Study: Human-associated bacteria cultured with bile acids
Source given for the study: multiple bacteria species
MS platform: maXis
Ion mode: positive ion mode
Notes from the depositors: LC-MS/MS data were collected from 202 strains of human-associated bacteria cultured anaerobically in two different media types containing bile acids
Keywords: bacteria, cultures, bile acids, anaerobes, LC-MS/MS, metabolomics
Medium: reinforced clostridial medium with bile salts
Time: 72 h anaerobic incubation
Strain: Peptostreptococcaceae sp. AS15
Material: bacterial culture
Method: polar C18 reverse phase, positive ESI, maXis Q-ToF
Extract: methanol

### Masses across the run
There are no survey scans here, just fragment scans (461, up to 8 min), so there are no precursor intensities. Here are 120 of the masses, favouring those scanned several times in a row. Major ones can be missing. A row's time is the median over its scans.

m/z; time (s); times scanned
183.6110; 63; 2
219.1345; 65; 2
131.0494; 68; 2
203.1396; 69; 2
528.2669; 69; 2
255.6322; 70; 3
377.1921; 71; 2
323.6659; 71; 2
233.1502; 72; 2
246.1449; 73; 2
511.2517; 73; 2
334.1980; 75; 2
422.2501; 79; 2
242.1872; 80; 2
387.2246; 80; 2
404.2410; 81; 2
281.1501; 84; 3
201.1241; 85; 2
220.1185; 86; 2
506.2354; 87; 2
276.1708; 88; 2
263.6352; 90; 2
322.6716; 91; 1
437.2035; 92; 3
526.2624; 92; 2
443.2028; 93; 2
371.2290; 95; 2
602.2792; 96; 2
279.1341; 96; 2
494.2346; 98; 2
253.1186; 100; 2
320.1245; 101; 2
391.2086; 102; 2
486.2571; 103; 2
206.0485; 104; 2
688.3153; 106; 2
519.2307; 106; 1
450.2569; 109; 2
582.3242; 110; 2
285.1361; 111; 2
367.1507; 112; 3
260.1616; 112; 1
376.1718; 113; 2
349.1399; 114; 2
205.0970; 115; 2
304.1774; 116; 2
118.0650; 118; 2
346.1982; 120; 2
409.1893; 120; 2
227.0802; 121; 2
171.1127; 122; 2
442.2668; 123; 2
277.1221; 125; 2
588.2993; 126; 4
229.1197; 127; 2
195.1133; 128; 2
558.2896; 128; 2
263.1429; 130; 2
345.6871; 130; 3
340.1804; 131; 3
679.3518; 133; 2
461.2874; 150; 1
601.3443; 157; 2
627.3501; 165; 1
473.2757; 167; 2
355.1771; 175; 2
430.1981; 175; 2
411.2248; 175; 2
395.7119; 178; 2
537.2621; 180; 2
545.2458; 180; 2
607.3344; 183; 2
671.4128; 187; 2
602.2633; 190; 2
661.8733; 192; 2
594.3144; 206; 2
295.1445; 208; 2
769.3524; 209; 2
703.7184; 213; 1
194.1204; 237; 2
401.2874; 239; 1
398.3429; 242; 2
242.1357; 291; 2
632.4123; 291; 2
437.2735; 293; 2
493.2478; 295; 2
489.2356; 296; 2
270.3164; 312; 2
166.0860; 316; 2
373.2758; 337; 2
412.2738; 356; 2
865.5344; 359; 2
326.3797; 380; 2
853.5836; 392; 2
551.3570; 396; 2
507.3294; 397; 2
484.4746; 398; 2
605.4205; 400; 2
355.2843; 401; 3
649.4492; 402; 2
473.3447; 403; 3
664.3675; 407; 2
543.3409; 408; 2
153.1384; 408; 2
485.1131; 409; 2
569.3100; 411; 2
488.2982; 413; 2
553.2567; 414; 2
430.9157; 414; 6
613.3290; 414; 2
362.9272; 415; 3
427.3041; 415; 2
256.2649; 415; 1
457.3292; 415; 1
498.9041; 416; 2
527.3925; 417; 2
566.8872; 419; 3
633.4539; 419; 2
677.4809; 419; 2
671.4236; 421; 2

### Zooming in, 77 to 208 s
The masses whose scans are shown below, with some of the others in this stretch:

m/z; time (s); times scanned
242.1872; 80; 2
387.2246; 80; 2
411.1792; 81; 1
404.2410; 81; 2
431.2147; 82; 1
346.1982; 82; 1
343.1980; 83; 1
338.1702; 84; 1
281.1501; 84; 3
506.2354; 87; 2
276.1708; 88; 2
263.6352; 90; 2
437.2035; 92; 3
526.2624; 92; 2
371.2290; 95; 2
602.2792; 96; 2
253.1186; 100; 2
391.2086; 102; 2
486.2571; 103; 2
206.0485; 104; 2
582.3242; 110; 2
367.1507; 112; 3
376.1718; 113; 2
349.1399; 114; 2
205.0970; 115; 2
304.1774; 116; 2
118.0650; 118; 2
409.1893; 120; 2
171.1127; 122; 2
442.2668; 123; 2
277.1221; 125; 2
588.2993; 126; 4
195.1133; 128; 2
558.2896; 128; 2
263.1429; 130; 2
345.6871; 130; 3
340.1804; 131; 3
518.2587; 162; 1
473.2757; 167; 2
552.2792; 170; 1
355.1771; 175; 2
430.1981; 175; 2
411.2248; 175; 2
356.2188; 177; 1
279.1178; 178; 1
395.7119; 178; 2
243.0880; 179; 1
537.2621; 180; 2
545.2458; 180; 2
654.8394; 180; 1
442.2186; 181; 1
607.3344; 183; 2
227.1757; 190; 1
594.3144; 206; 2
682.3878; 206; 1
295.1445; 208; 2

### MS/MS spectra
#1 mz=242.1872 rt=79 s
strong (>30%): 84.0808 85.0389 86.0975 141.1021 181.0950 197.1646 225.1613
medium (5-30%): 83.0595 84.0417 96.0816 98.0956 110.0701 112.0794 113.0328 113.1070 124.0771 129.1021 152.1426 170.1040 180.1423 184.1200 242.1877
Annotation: The ion is C12H24N3O2+. This scan alone may not settle the call.
Fragment ions: 83.0595 = C4H7N2+; 84.0808 = C5H10N+; 85.0389 = C3H5N2O+; 96.0816 = C6H10N+; 98.0956 = C6H12N+; 113.1070 = C6H13N2+; 129.1021 = C6H13N2O+; 141.1021 = C7H13N2O+; 152.1426 = C10H18N+; 197.1646 = C11H21N2O+; 242.1877 = C12H24N3O2+ precursor
Candidates for C12H23N3O2 [M+H]+, with the chance of each: 3-(4-aminobutyl)-6-(2-methylpropyl)piperazine-2,5-dione, CC(C)CC1NC(=O)C(CCCCN)NC1=O: 0.12; none of these: 0.88

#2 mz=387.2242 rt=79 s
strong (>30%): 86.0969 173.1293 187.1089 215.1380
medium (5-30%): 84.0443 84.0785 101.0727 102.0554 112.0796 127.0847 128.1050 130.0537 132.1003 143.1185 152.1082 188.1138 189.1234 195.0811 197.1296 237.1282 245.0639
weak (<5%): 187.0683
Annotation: Best ion formula, uncertain: C17H31N4O6+.
Fragment ions: 84.0443 = C4H6NO+; 86.0969 = C5H12N+; 102.0554 = C4H8NO2+; 143.1185 = C7H15N2O+; 173.1293 = C8H17N2O2+; 189.1234 = C8H17N2O3+; 195.0811 = C14H11O+; 197.1296 = C10H17N2O2+; 215.1380 = C10H19N2O3+

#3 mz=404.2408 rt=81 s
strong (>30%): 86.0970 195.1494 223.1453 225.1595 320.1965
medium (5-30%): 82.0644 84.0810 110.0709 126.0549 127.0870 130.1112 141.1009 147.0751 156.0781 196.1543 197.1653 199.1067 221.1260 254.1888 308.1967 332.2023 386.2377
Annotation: Likely formula C18H33N3O7 ([M+H]+, ion C18H34N3O7+). Likely class: Carboxylic acids and derivatives. This scan alone may not settle the call.
Fragment ions: 82.0644 = C5H8N+; 84.0810 = C5H10N+; 86.0970 = C5H12N+; 110.0709 = C5H8N3+; 126.0549 = C6H8NO2+; 127.0870 = C6H11N2O+; 195.1494 = C11H19N2O+; 197.1653 = C11H21N2O+; 199.1067 = C9H15N2O3+; 223.1453 = C12H19N2O2+; 225.1595 = C12H21N2O2+; 308.1967 = C16H26N3O3+; 320.1965 = C17H26N3O3+

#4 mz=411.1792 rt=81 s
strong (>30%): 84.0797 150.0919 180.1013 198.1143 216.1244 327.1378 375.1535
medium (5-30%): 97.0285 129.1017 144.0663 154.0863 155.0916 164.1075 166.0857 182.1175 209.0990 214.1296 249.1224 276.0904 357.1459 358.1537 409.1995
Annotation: Likely formula C16H30N2O8S ([M+H]+, ion C16H31N2O8S+). This scan alone may not settle the call.
Fragment ions: 97.0285 = C5H5O2+; 129.1017 = C6H13N2O+; 144.0663 = C6H10NO3+; 150.0919 = C9H12NO+; 154.0863 = C8H12NO2+; 164.1075 = C10H14NO+; 166.0857 = C9H12NO2+; 180.1013 = C10H14NO2+; 182.1175 = C10H16NO2+; 198.1143 = C13H14N2+•; 209.0990 = C12H17OS+; 216.1244 = C13H16N2O+•; 249.1224 = C13H17N2O3+; 276.0904 = C11H18NO5S+; 327.1378 = C15H23N2O4S+; 358.1537 = C13H28NO8S+
Candidates for C16H30N2O8S [M+H]+, with the chance of each: CSCCC(NC(=O)C(NCC(=O)C(O)C(O)C(O)CO)C(C)C)C(=O)O (in silico): 0.08; CSCCC(NC(=O)C(NCC1(O)OCC(O)C(O)C1O)C(C)C)C(=O)O (in silico): 0.03; none of these: 0.89

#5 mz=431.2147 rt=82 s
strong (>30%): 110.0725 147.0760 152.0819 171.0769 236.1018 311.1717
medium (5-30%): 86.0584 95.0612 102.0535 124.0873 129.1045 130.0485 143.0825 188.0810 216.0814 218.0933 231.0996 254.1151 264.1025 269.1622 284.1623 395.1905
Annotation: Best ion formula, uncertain: C18H31N4O8+. This scan alone may not settle the call.
Fragment ions: 95.0612 = C5H7N2+; 124.0873 = C6H10N3+; 147.0760 = C5H11N2O3+; 152.0819 = C7H10N3O+; 171.0769 = C7H11N2O3+; 188.0810 = C10H10N3O+; 218.0933 = C11H12N3O2+; 236.1018 = C11H14N3O3+; 254.1151 = C13H18O5+•; 395.1905 = C18H27N4O6+

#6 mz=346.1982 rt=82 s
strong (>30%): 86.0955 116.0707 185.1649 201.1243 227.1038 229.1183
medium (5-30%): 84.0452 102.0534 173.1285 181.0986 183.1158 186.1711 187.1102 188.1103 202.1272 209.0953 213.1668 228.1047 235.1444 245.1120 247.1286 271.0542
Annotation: Likely formula C15H27N3O6 ([M+H]+, ion C15H28N3O6+).
Fragment ions: 84.0452 = C4H6NO+; 86.0955 = C5H12N+; 116.0707 = C5H10NO2+; 173.1285 = C8H17N2O2+; 183.1158 = C14H15+; 185.1649 = C10H21N2O+; 201.1243 = C9H17N2O3+; 227.1038 = C10H15N2O4+; 229.1183 = C10H17N2O4+; 235.1444 = C13H19N2O2+; 245.1120 = C10H17N2O5+; 247.1286 = C10H19N2O5+

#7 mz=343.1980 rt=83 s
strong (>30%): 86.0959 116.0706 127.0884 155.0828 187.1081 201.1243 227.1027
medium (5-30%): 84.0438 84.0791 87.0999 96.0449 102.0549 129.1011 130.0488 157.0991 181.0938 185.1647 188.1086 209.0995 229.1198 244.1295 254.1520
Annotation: Likely formula C15H26N4O5 ([M+H]+, ion C15H27N4O5+).
Fragment ions: 84.0438 = C4H6NO+; 86.0959 = C5H12N+; 96.0449 = C5H6NO+; 102.0549 = C4H8NO2+; 116.0706 = C5H10NO2+; 181.0938 = C4H13N4O4+; 185.1647 = C10H21N2O+; 187.1081 = C8H15N2O3+; 201.1243 = C9H17N2O3+; 227.1027 = C10H15N2O4+; 244.1295 = C10H18N3O4+

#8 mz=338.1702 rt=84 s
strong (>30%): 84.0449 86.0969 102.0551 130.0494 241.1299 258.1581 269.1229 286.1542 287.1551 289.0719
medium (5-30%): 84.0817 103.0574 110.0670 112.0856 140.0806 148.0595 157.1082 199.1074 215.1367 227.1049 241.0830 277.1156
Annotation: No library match. No formula scored well. Small ions: 157.1082 C6H13N4O+, 130.0494 C5H8NO3+, 102.0551 C4H8NO2+, 86.0969 C5H12N+, 84.0817 C5H10N+, 84.0449 C4H6NO+.

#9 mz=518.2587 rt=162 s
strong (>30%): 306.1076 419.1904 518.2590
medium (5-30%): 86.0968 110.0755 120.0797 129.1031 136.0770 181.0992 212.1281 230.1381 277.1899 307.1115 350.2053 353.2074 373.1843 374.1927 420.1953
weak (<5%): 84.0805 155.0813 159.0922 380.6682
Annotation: Likely formula C23H37N5O7 ([M+Na]+, ion C23H37N5NaO7+).
Fragment ions: 84.0805 = C5H10N+; 86.0968 = C5H12N+; 129.1031 = C6H13N2O+; 155.0813 = C7H11N2O2+; 159.0922 = C10H11N2+; 212.1281 = C11H18NO3+; 373.1843 = C17H26N4NaO4+; 518.2590 = C23H37N5NaO7+ precursor

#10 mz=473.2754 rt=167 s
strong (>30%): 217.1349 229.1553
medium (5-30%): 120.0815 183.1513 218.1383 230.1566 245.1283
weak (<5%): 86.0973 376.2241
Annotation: Likely formula C25H36N4O5 ([M+H]+, ion C25H37N4O5+). Likely class: Polypeptides.
Fragment ions: 86.0973 = C5H12N+; 120.0815 = C8H10N+; 229.1553 = C11H21N2O3+; 245.1283 = C14H17N2O2+
Candidates for C25H36N4O5 [M+H]+, with the chance of each: CCC(C)C(NC(=O)C1CCCN1C(=O)C(Cc1ccccc1)NC(=O)C1CCCN1)C(=O)O (in silico): 0.19; CC(C)CC(NC(=O)C1CCCN1C(=O)C(Cc1ccccc1)NC(=O)C1CCCN1)C(=O)O (in silico): 0.03; none of these: 0.78

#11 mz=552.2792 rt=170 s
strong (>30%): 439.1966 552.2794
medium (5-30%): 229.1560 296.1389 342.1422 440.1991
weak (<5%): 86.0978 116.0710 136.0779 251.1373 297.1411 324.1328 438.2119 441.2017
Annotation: Likely formula C27H39N5O6 ([M+Na]+, ion C27H39N5NaO6+).
Fragment ions: 296.1389 = C17H18N3O2+; 552.2794 = C27H39N5NaO6+ precursor
Candidates for C27H39N5O6 [M+Na]+, with the chance of each: CCC(C)C(NC(=O)C1CCCN1C(=O)C(Cc1ccccc1)NC(=O)C1CCCN1C(=O)CN)C(=O)O: 0.48; CC(C)CC(NC(=O)C1CCCN1C(=O)C(Cc1ccccc1)NC(=O)C1CCCN1C(=O)CN)C(=O)O: 0.11; none of these: 0.41

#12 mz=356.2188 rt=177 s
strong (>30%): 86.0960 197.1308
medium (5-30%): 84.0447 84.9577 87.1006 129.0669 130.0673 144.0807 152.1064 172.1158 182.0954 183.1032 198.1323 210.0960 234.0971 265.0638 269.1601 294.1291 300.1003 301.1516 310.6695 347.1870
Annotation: Best ion formula, uncertain: C17H30N3O5+. This scan alone may not settle the call.

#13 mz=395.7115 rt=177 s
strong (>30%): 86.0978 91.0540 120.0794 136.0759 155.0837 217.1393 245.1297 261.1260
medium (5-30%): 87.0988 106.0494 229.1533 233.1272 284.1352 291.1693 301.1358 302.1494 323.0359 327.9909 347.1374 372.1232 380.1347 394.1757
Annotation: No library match. No formula scored well. Small ions: 136.0759 C8H10NO+, 106.0494 C3H8NO3+, 91.0540 C7H7+.

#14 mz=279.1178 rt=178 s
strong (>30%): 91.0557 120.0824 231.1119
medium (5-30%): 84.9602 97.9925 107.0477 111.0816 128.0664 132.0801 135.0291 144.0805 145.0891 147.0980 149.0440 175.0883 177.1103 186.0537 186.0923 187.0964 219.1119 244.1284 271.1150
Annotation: Best ion formula, uncertain: C14H19N2O2S+. This scan alone may not settle the call.

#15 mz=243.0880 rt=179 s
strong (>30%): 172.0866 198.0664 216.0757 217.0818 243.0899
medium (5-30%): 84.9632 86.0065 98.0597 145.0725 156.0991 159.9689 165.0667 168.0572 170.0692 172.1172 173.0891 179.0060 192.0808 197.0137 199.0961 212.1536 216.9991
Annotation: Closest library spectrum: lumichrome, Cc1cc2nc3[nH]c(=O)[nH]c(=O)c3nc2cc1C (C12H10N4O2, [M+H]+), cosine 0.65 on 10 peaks; too weak to name it. Candidate ion formulas, none certain: C12H11N4O2+, score 0.25. Neutral losses: CH3NO to 198.0664. Small ions: 172.0866 C10H10N3+.

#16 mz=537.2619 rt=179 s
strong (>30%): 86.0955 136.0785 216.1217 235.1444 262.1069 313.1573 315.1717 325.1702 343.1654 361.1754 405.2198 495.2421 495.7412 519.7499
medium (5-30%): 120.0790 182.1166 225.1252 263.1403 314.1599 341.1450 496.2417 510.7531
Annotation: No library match. No formula scored well. Neutral losses: C5H8O4 to 405.2198. Small ions: 86.0955 C5H12N+.

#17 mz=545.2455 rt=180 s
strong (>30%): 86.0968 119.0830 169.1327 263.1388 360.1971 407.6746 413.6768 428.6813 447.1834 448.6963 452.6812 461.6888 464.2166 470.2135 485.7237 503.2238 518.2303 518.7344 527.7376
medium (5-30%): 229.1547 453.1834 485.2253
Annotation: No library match. No formula scored well. Neutral losses: C2H4O2 to 485.2253, C2H5NO2 to 470.2135. Small ions: 86.0968 C5H12N+.

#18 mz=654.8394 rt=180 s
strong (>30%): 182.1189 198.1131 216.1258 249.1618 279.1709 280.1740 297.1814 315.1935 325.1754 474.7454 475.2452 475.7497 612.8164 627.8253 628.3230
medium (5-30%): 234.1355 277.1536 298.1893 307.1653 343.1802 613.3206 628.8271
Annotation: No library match. No formula scored well.

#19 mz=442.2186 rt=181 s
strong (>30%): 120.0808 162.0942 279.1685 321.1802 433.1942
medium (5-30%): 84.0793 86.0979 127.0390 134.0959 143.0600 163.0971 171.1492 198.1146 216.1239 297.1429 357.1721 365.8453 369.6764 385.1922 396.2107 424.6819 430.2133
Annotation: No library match. No formula scored well. Small ions: 143.0600 C9H7N2+, 134.0959 C9H12N+, 120.0808 C8H10N+.

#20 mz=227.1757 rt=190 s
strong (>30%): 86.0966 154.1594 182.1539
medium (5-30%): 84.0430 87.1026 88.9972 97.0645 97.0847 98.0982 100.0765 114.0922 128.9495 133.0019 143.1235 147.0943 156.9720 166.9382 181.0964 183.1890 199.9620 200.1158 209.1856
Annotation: The ion is C12H23N2O2+.
Fragment ions: 86.0966 = C5H12N+; 97.0645 = C6H9O+; 100.0765 = C5H10NO+; 114.0922 = C6H12NO+; 154.1594 = C10H20N+; 182.1539 = C11H20NO+

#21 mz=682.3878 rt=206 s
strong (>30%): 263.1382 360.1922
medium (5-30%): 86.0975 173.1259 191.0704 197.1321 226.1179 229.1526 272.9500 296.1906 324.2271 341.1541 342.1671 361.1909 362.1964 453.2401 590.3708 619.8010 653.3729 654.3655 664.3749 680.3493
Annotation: Best formula C34H48FN9O5 as [M+H]+; not identified further.
Fragment ions: 197.1321 = C15H17+; 654.3655 = C33H47FN8O5+•; 664.3749 = C34H47FN9O4+

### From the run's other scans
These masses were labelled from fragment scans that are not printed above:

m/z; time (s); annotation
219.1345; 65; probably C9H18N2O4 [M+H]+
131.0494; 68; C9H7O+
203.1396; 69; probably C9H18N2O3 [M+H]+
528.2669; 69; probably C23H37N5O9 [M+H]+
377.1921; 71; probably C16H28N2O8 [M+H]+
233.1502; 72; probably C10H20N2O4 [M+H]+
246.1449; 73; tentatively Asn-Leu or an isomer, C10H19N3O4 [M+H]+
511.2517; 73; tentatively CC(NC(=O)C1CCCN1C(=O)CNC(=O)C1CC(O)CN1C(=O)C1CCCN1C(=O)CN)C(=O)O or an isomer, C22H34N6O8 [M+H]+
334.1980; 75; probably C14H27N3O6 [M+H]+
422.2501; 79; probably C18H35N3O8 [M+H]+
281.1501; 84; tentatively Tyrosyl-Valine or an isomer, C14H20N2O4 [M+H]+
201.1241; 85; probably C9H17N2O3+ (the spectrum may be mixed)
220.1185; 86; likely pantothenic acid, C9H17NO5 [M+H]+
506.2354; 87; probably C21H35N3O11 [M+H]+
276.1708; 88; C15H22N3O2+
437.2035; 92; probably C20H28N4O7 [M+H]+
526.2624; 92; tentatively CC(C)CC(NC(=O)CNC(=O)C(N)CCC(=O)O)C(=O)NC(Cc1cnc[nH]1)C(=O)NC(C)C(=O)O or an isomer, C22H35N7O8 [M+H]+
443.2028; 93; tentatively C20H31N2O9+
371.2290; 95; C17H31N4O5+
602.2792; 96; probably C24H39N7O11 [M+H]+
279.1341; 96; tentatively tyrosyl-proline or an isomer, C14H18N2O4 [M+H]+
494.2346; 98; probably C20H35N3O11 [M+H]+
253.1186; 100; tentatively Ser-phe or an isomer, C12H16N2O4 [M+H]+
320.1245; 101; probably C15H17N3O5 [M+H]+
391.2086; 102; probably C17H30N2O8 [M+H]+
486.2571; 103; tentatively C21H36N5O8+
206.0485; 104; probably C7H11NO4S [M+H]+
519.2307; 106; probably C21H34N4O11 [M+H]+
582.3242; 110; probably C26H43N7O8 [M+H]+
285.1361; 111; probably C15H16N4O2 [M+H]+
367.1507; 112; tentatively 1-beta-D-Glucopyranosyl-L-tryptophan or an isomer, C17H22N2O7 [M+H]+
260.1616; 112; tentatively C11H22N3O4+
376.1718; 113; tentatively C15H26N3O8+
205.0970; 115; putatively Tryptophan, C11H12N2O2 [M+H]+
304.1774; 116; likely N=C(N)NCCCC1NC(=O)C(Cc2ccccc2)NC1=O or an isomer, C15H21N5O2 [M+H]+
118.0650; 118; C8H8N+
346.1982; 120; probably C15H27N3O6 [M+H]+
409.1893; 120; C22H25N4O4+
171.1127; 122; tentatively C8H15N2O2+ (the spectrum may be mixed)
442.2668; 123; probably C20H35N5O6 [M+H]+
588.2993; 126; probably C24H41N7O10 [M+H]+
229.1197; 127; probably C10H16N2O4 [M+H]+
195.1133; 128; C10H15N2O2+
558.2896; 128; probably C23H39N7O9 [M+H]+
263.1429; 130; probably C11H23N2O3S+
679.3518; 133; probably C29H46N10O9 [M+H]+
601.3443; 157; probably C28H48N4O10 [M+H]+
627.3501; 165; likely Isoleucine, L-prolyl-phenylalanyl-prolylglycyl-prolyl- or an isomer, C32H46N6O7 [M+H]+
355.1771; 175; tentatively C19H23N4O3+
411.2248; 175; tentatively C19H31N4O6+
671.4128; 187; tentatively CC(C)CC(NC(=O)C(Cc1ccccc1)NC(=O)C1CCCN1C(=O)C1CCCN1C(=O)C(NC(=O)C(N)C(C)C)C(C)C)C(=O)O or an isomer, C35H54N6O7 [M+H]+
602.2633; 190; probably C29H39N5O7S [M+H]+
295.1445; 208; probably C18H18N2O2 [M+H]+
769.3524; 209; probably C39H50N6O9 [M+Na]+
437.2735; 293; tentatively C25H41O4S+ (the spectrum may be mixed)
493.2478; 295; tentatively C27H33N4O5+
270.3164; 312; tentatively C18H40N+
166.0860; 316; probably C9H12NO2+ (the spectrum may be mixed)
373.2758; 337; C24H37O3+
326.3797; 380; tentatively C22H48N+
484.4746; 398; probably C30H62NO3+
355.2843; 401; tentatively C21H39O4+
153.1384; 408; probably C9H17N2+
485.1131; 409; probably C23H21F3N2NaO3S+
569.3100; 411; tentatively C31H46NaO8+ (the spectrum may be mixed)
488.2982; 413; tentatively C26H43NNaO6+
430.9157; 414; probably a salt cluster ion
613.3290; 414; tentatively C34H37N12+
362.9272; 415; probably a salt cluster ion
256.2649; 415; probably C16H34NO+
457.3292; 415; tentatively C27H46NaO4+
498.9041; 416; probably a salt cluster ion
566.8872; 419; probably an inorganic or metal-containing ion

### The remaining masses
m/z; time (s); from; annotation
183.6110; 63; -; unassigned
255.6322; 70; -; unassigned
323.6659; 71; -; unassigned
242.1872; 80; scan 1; probably C12H24N3O2+
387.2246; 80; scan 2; tentatively C17H31N4O6+
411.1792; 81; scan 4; probably C16H30N2O8S [M+H]+
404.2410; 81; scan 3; probably C18H33N3O7 [M+H]+
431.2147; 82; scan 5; tentatively C18H31N4O8+
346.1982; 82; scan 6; probably C15H27N3O6 [M+H]+
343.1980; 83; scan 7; probably C15H26N4O5 [M+H]+
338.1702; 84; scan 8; unassigned
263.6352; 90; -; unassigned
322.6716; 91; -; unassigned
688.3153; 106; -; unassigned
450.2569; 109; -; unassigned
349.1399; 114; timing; probably [M+H-H2O]+ of the molecule that gives 367.1507 (tentatively 1-beta-D-Glucopyranosyl-L-tryptophan or an isomer)
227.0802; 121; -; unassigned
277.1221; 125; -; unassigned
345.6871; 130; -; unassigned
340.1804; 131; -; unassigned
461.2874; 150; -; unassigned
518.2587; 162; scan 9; probably C23H37N5O7 [M+Na]+
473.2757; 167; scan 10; probably C25H36N4O5 [M+H]+
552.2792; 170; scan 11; probably C27H39N5O6 [M+Na]+
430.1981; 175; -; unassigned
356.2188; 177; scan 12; tentatively C17H30N3O5+
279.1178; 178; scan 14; tentatively C14H19N2O2S+
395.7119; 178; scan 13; unassigned
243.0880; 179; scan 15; unassigned
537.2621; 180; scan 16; unassigned
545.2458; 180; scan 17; unassigned
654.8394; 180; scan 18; unassigned
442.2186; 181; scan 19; unassigned
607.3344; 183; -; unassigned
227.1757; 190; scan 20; C12H23N2O2+
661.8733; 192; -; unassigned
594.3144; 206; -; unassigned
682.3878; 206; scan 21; probably C34H48FN9O5 [M+H]+
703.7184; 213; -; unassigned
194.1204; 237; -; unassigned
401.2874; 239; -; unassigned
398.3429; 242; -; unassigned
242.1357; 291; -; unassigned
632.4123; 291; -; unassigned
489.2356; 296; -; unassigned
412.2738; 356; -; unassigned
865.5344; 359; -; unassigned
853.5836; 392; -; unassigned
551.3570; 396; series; likely a PEG-type polymer or detergent, in a series with steps of C2H4O
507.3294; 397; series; likely a PEG-type polymer or detergent, in a series with steps of C2H4O
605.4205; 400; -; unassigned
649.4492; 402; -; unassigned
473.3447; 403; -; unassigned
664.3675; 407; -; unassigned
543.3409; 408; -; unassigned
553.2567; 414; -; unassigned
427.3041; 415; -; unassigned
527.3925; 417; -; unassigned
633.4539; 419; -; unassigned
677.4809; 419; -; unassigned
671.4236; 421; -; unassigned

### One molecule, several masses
- At 112 s, 2 masses probably come from one molecule, tentatively 1-beta-D-Glucopyranosyl-L-tryptophan or an isomer (C17H22N2O7): 367.1507 [M+H]+ and 349.1399 [M+H-H2O]+.